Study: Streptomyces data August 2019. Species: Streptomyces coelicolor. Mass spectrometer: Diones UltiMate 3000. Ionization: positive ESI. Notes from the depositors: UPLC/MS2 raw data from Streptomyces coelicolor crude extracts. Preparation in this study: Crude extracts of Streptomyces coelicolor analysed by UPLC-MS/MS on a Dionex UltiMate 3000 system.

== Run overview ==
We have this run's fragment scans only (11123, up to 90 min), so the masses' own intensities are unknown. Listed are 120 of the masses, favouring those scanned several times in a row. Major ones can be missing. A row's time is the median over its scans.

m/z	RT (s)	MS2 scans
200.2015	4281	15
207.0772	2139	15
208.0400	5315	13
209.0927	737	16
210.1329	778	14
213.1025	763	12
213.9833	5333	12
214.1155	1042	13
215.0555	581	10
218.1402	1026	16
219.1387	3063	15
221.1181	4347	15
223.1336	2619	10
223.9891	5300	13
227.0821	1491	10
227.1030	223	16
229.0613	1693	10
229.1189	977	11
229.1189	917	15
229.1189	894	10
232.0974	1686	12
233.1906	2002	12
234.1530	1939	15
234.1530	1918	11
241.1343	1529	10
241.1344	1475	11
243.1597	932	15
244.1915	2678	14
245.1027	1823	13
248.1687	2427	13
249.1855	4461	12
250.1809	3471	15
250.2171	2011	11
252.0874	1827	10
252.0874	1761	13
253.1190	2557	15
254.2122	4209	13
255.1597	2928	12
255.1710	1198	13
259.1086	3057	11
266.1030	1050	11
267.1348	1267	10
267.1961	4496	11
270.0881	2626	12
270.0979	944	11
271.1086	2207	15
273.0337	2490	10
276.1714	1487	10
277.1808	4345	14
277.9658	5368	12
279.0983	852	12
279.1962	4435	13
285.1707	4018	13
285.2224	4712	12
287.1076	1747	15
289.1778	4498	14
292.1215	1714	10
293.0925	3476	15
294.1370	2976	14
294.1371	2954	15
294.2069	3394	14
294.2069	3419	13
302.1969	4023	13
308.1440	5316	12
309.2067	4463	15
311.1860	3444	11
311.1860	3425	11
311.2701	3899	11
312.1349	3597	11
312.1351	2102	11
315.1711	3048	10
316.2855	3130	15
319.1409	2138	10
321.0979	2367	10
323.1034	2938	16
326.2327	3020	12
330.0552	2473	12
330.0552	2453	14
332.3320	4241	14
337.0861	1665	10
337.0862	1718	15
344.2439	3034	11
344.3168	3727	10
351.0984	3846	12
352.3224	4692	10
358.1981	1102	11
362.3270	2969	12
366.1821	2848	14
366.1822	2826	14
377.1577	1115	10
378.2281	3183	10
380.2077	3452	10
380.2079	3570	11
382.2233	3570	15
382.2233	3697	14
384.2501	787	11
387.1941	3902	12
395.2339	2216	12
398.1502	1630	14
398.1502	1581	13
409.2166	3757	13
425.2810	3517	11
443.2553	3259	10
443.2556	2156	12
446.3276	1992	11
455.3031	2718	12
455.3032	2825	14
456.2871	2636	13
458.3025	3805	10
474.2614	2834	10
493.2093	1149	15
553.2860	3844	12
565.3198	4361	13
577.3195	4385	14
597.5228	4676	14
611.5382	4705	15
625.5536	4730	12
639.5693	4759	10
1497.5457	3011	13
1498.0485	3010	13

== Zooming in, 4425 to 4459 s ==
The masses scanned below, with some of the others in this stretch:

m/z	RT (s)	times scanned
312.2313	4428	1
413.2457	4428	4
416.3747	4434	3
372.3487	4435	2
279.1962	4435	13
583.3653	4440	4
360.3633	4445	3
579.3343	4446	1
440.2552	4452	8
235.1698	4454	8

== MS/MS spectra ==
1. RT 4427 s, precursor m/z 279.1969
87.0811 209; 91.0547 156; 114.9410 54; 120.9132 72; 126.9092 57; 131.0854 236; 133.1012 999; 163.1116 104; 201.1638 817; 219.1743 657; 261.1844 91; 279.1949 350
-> The ion is C17H27O3+.
Peaks:
- m/z 87.0811 C5H11O+
- m/z 91.0547 C7H7+
- m/z 131.0854 C10H11+
- m/z 133.1012 C10H13+
- m/z 163.1116 C11H15O+
- m/z 201.1638 C15H21+ (loss of C2H6O3)
- m/z 219.1743 C15H23O+ (loss of C2H4O2)
- m/z 261.1844 C17H25O2+ (loss of H2O)
- m/z 279.1949 C17H27O3+ precursor

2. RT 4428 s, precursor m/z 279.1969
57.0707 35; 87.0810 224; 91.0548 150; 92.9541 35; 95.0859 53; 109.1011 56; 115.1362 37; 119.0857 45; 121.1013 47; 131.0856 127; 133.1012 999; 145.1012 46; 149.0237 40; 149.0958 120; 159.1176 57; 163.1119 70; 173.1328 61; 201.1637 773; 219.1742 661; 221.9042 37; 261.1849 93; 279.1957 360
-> The ion is C17H27O3+.
Peaks:
- m/z 87.0810 C5H11O+
- m/z 91.0548 C7H7+
- m/z 95.0859 C7H11+
- m/z 109.1011 C8H13+
- m/z 119.0857 C9H11+
- m/z 121.1013 C9H13+
- m/z 131.0856 C10H11+
- m/z 133.1012 C10H13+
- m/z 145.1012 C11H13+
- m/z 149.0958 C10H13O+
- m/z 159.1176 C12H15+
- m/z 163.1119 C11H15O+
- m/z 173.1328 C13H17+
- m/z 201.1637 C15H21+ (loss of C2H6O3)
- m/z 219.1742 C15H23O+ (loss of C2H4O2)
- m/z 261.1849 C17H25O2+ (loss of H2O)
- m/z 279.1957 C17H27O3+ precursor

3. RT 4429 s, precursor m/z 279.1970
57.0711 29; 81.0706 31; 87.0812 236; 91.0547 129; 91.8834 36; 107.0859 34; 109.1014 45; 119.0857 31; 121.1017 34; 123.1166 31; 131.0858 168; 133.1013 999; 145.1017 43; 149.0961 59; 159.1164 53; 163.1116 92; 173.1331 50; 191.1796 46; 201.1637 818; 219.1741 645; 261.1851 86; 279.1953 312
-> The ion is C17H27O3+.
Peaks:
- m/z 87.0812 C5H11O+
- m/z 91.0547 C7H7+
- m/z 109.1014 C8H13+
- m/z 131.0858 C10H11+
- m/z 133.1013 C10H13+
- m/z 145.1017 C11H13+
- m/z 149.0961 C10H13O+
- m/z 159.1164 C12H15+
- m/z 163.1116 C11H15O+
- m/z 173.1331 C13H17+
- m/z 191.1796 C14H23+ (loss of C3H4O3)
- m/z 201.1637 C15H21+ (loss of C2H6O3)
- m/z 219.1741 C15H23O+ (loss of C2H4O2)
- m/z 261.1851 C17H25O2+ (loss of H2O)
- m/z 279.1953 C17H27O3+ precursor

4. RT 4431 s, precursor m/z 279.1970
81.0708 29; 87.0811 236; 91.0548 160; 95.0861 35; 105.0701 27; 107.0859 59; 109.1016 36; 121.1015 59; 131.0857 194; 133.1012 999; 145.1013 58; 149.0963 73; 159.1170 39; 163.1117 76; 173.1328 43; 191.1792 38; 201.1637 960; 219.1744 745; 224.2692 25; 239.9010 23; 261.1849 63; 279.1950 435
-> The ion is C17H27O3+.
Peaks:
- m/z 87.0811 C5H11O+
- m/z 91.0548 C7H7+
- m/z 107.0859 C8H11+
- m/z 121.1015 C9H13+
- m/z 131.0857 C10H11+
- m/z 133.1012 C10H13+
- m/z 145.1013 C11H13+
- m/z 149.0963 C10H13O+
- m/z 163.1117 C11H15O+
- m/z 173.1328 C13H17+
- m/z 201.1637 C15H21+ (loss of C2H6O3)
- m/z 219.1744 C15H23O+ (loss of C2H4O2)
- m/z 261.1849 C17H25O2+ (loss of H2O)
- m/z 279.1950 C17H27O3+ precursor

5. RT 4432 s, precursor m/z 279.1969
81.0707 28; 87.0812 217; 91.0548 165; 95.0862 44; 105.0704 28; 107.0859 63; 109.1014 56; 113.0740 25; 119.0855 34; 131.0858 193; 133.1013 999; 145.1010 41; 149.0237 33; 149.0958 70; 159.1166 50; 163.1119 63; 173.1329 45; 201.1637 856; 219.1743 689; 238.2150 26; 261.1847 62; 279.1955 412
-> The ion is C17H27O3+.
Peaks:
- m/z 87.0812 C5H11O+
- m/z 91.0548 C7H7+
- m/z 95.0862 C7H11+
- m/z 107.0859 C8H11+
- m/z 109.1014 C8H13+
- m/z 131.0858 C10H11+
- m/z 133.1013 C10H13+
- m/z 145.1010 C11H13+
- m/z 149.0958 C10H13O+
- m/z 159.1166 C12H15+
- m/z 163.1119 C11H15O+
- m/z 173.1329 C13H17+
- m/z 201.1637 C15H21+ (loss of C2H6O3)
- m/z 219.1743 C15H23O+ (loss of C2H4O2)
- m/z 261.1847 C17H25O2+ (loss of H2O)
- m/z 279.1955 C17H27O3+ precursor

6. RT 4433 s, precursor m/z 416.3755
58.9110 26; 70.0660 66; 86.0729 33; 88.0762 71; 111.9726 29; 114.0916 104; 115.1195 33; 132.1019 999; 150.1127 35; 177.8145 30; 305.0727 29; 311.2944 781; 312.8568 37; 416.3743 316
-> [M+H]+ of C24H49NO4; a weak lead is CCCCCCCCCCCCCCCCCC(=O)OCCN(CCO)CCO or something close to it. Class: Fatty Acyls.
Peaks:
- m/z 70.0660 C4H8N+
- m/z 88.0762 C4H10NO+
- m/z 114.0916 C6H12NO+
- m/z 132.1019 C6H14NO2+
- m/z 311.2944 C20H39O2+
- m/z 416.3743 C24H50NO4+ precursor

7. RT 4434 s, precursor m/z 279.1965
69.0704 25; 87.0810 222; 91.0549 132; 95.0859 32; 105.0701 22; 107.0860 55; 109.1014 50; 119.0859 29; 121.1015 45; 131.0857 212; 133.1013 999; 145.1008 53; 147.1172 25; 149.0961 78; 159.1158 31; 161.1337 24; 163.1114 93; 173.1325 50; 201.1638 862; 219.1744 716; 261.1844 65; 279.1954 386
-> The ion is C17H27O3+.
Peaks:
- m/z 87.0810 C5H11O+
- m/z 91.0549 C7H7+
- m/z 107.0860 C8H11+
- m/z 109.1014 C8H13+
- m/z 121.1015 C9H13+
- m/z 131.0857 C10H11+
- m/z 133.1013 C10H13+
- m/z 145.1008 C11H13+
- m/z 149.0961 C10H13O+
- m/z 163.1114 C11H15O+
- m/z 173.1325 C13H17+
- m/z 201.1638 C15H21+ (loss of C2H6O3)
- m/z 219.1744 C15H23O+ (loss of C2H4O2)
- m/z 261.1844 C17H25O2+ (loss of H2O)
- m/z 279.1954 C17H27O3+ precursor

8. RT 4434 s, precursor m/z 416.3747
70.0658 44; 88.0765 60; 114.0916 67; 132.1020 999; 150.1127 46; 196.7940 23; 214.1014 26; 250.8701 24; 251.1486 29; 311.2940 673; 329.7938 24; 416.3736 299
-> [M+H]+ of C24H49NO4; a weak lead is CCCCCCCCCCCCCCCCCC(=O)OCCN(CCO)CCO or something close to it. Class: Fatty Acyls.
Peaks:
- m/z 70.0658 C4H8N+
- m/z 88.0765 C4H10NO+
- m/z 114.0916 C6H12NO+
- m/z 132.1020 C6H14NO2+
- m/z 150.1127 C6H16NO3+
- m/z 311.2940 C20H39O2+
- m/z 416.3736 C24H50NO4+ precursor

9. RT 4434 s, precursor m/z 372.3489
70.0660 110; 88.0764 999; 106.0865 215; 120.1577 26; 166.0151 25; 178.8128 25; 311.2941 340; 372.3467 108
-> Ion C22H46NO3+, likely [M+H]+ of C22H45NO3; structure open.
Structure candidates for C22H45NO3 [M+H]+, most likely first:
- N,N-bis(2-hydroxyethyl)octadecanamide, CCCCCCCCCCCCCCCCCC(=O)N(CCO)CCO, p=28%
- 2-(2-hydroxyethylamino)ethyl octadecanoate, CCCCCCCCCCCCCCCCCC(=O)OCCNCCO, p=24%
- not listed, p=48%
Peaks:
- m/z 70.0660 C4H8N+
- m/z 88.0764 C4H10NO+
- m/z 106.0865 C4H12NO2+
- m/z 311.2941 C20H39O2+ (loss of C2H7NO)
- m/z 372.3467 C22H46NO3+ precursor

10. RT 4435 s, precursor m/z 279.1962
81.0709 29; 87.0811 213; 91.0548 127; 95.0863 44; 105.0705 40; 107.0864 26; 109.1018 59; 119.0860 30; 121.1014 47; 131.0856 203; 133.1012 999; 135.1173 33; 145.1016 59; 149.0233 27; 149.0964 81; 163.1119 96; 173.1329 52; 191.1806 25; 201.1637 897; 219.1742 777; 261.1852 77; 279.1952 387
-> The ion is C17H27O3+.
Peaks:
- m/z 87.0811 C5H11O+
- m/z 91.0548 C7H7+
- m/z 95.0863 C7H11+
- m/z 109.1018 C8H13+
- m/z 121.1014 C9H13+
- m/z 131.0856 C10H11+
- m/z 133.1012 C10H13+
- m/z 145.1016 C11H13+
- m/z 149.0964 C10H13O+
- m/z 163.1119 C11H15O+
- m/z 173.1329 C13H17+
- m/z 201.1637 C15H21+ (loss of C2H6O3)
- m/z 219.1742 C15H23O+ (loss of C2H4O2)
- m/z 261.1852 C17H25O2+ (loss of H2O)
- m/z 279.1952 C17H27O3+ precursor

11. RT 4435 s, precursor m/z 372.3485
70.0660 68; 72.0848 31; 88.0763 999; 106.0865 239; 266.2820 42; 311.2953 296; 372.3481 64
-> Ion C22H46NO3+, likely [M+H]+ of C22H45NO3; structure open.
Structure candidates for C22H45NO3 [M+H]+, most likely first:
- N,N-bis(2-hydroxyethyl)octadecanamide, CCCCCCCCCCCCCCCCCC(=O)N(CCO)CCO, p=28%
- 2-(2-hydroxyethylamino)ethyl octadecanoate, CCCCCCCCCCCCCCCCCC(=O)OCCNCCO, p=24%
- not listed, p=48%
Peaks:
- m/z 70.0660 C4H8N+
- m/z 88.0763 C4H10NO+
- m/z 106.0865 C4H12NO2+
- m/z 311.2953 C20H39O2+ (loss of C2H7NO)
- m/z 372.3481 C22H46NO3+ precursor

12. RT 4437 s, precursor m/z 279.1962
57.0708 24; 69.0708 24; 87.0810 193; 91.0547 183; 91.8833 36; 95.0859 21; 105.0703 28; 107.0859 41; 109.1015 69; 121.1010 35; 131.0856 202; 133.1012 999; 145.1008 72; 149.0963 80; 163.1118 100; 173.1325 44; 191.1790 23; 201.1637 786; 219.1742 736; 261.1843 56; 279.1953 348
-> The ion is C17H27O3+.
Peaks:
- m/z 87.0810 C5H11O+
- m/z 91.0547 C7H7+
- m/z 107.0859 C8H11+
- m/z 109.1015 C8H13+
- m/z 131.0856 C10H11+
- m/z 133.1012 C10H13+
- m/z 145.1008 C11H13+
- m/z 149.0963 C10H13O+
- m/z 163.1118 C11H15O+
- m/z 173.1325 C13H17+
- m/z 201.1637 C15H21+ (loss of C2H6O3)
- m/z 219.1742 C15H23O+ (loss of C2H4O2)
- m/z 261.1843 C17H25O2+ (loss of H2O)
- m/z 279.1953 C17H27O3+ precursor

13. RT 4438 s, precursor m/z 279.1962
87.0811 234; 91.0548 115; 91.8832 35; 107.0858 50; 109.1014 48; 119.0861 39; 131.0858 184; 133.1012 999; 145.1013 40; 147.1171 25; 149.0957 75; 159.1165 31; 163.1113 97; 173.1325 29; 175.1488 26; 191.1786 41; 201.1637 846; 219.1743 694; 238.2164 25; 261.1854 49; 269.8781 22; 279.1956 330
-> The ion is C17H27O3+.
Peaks:
- m/z 87.0811 C5H11O+
- m/z 91.0548 C7H7+
- m/z 107.0858 C8H11+
- m/z 109.1014 C8H13+
- m/z 131.0858 C10H11+
- m/z 133.1012 C10H13+
- m/z 149.0957 C10H13O+
- m/z 163.1113 C11H15O+
- m/z 201.1637 C15H21+ (loss of C2H6O3)
- m/z 219.1743 C15H23O+ (loss of C2H4O2)
- m/z 261.1854 C17H25O2+ (loss of H2O)
- m/z 279.1956 C17H27O3+ precursor

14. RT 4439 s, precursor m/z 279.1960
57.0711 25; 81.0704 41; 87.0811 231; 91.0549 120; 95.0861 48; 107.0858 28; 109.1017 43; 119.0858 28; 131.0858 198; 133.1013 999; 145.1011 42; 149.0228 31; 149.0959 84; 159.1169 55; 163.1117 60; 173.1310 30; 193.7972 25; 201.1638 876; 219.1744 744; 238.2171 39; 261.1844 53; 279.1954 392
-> The ion is C17H27O3+.
Peaks:
- m/z 81.0704 C6H9+
- m/z 87.0811 C5H11O+
- m/z 91.0549 C7H7+
- m/z 95.0861 C7H11+
- m/z 109.1017 C8H13+
- m/z 131.0858 C10H11+
- m/z 133.1013 C10H13+
- m/z 145.1011 C11H13+
- m/z 149.0959 C10H13O+
- m/z 159.1169 C12H15+
- m/z 163.1117 C11H15O+
- m/z 201.1638 C15H21+ (loss of C2H6O3)
- m/z 219.1744 C15H23O+ (loss of C2H4O2)
- m/z 261.1844 C17H25O2+ (loss of H2O)
- m/z 279.1954 C17H27O3+ precursor

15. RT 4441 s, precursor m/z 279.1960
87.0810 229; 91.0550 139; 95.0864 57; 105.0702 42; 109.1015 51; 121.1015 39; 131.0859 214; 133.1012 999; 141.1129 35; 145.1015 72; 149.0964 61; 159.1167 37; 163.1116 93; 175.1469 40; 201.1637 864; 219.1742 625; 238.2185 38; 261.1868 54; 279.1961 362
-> The ion is C17H27O3+.
Peaks:
- m/z 87.0810 C5H11O+
- m/z 91.0550 C7H7+
- m/z 95.0864 C7H11+
- m/z 105.0702 C8H9+
- m/z 109.1015 C8H13+
- m/z 131.0859 C10H11+
- m/z 133.1012 C10H13+
- m/z 145.1015 C11H13+
- m/z 149.0964 C10H13O+
- m/z 163.1116 C11H15O+
- m/z 201.1637 C15H21+ (loss of C2H6O3)
- m/z 219.1742 C15H23O+ (loss of C2H4O2)
- m/z 279.1961 C17H27O3+ precursor

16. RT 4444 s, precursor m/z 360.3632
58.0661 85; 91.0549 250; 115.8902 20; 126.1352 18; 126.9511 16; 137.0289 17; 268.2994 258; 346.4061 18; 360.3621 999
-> [M]+ of C25H46N: Cetalkonium, CCCCCCCCCCCCCCCC[N+](C)(C)Cc1ccccc1, or an isomer much like it.
Peaks:
- m/z 58.0661 C3H8N+
- m/z 91.0549 C7H7+
- m/z 268.2994 C18H38N+ (loss of C7H8)
- m/z 360.3621 C25H46N+ precursor

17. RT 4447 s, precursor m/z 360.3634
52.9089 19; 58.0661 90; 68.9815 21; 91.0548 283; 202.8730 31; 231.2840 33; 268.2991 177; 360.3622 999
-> [M]+ of C25H46N: Cetalkonium, CCCCCCCCCCCCCCCC[N+](C)(C)Cc1ccccc1, or an isomer much like it.
Peaks:
- m/z 58.0661 C3H8N+
- m/z 91.0548 C7H7+
- m/z 360.3622 C25H46N+ precursor

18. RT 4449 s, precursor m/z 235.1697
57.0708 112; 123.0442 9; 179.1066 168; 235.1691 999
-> [M+H]+ of C15H22O2, probably 3,5-Ditert-butyl-4-hydroxybenzaldehyde, CC(C)(C)c1cc(C=O)cc(C(C)(C)C)c1O.
Structure candidates for C15H22O2 [M+H]+, most likely first:
- 3,5-Ditert-butyl-4-hydroxybenzaldehyde, CC(C)(C)c1cc(C=O)cc(C(C)(C)C)c1O, p=88%
- 3,5-Di-tert-butylsalicylaldehyde, CC(C)(C)c1cc(C=O)c(O)c(C(C)(C)C)c1, p=6%
- not listed, p=6%
Peaks:
- m/z 57.0708 C4H9+ (piece *C(C)(C)C)
- m/z 123.0442 C7H7O2+
- m/z 179.1066 C11H15O2+ (piece *c1cc(C=O)cc(C(C)(C)C)c1O)
- m/z 235.1691 C15H23O2+ precursor

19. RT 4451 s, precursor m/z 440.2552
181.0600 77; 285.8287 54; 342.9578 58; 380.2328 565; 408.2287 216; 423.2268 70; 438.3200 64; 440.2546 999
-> The ion is C25H34N3O4+.
Peaks:
- m/z 380.2328 C23H30N3O2+ (loss of C2H4O2)
- m/z 408.2287 C24H30N3O3+ (loss of CH4O)
- m/z 440.2546 C25H34N3O4+ precursor

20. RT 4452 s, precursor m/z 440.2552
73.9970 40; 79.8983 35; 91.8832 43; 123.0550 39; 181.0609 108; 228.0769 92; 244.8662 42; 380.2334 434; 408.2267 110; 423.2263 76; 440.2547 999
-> The ion is C25H34N3O4+.
Peaks:
- m/z 123.0550 C6H7N2O+
- m/z 181.0609 C8H9N2O3+
- m/z 228.0769 C12H10N3O2+
- m/z 380.2334 C23H30N3O2+ (loss of C2H4O2)
- m/z 440.2547 C25H34N3O4+ precursor

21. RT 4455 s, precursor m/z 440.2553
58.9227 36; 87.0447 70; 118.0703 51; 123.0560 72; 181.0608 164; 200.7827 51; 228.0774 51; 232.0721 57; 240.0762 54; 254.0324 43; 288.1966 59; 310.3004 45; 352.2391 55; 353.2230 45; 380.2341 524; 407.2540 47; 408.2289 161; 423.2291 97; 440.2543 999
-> The ion is C25H34N3O4+.
Peaks:
- m/z 87.0447 C4H7O2+
- m/z 123.0560 C6H7N2O+
- m/z 181.0608 C8H9N2O3+
- m/z 228.0774 C12H10N3O2+
- m/z 232.0721 C11H10N3O3+
- m/z 240.0762 C13H10N3O2+
- m/z 288.1966 C18H26NO2+
- m/z 352.2391 C22H30N3O+ (loss of C3H4O3)
- m/z 353.2230 C22H29N2O2+ (loss of C3H5NO2)
- m/z 380.2341 C23H30N3O2+ (loss of C2H4O2)
- m/z 408.2289 C24H30N3O3+ (loss of CH4O)
- m/z 423.2291 C25H31N2O4+ (loss of NH3)
- m/z 440.2543 C25H34N3O4+ precursor

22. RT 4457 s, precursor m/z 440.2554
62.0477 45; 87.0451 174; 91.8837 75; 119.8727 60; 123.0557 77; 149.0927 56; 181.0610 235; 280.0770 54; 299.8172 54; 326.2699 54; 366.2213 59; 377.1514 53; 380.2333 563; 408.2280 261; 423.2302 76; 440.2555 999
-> The ion is C25H34N3O4+.
Peaks:
- m/z 87.0451 C4H7O2+
- m/z 123.0557 C6H7N2O+
- m/z 149.0927 C5H13N2O3+
- m/z 181.0610 C8H9N2O3+
- m/z 380.2333 C23H30N3O2+ (loss of C2H4O2)
- m/z 408.2280 C24H30N3O3+ (loss of CH4O)
- m/z 440.2555 C25H34N3O4+ precursor

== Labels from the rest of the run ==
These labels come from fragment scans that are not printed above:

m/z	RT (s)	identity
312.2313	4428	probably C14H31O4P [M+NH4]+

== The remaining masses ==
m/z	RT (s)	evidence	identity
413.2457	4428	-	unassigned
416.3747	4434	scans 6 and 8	tentatively CCCCCCCCCCCCCCCCCC(=O)OCCN(CCO)CCO or an isomer, C24H49NO4 [M+H]+, usually a lab contaminant
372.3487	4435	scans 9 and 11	probably C22H45NO3 [M+H]+
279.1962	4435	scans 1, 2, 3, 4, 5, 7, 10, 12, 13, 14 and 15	C17H27O3+
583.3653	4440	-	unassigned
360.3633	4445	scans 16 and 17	Cetalkonium or an isomer, C25H46N [M]+, usually a lab contaminant
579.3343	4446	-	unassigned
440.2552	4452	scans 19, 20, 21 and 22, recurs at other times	C25H34N3O4+ (perhaps background, or a peak's tail)
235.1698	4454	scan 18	likely 3,5-Ditert-butyl-4-hydroxybenzaldehyde, C15H22O2 [M+H]+, usually a lab contaminant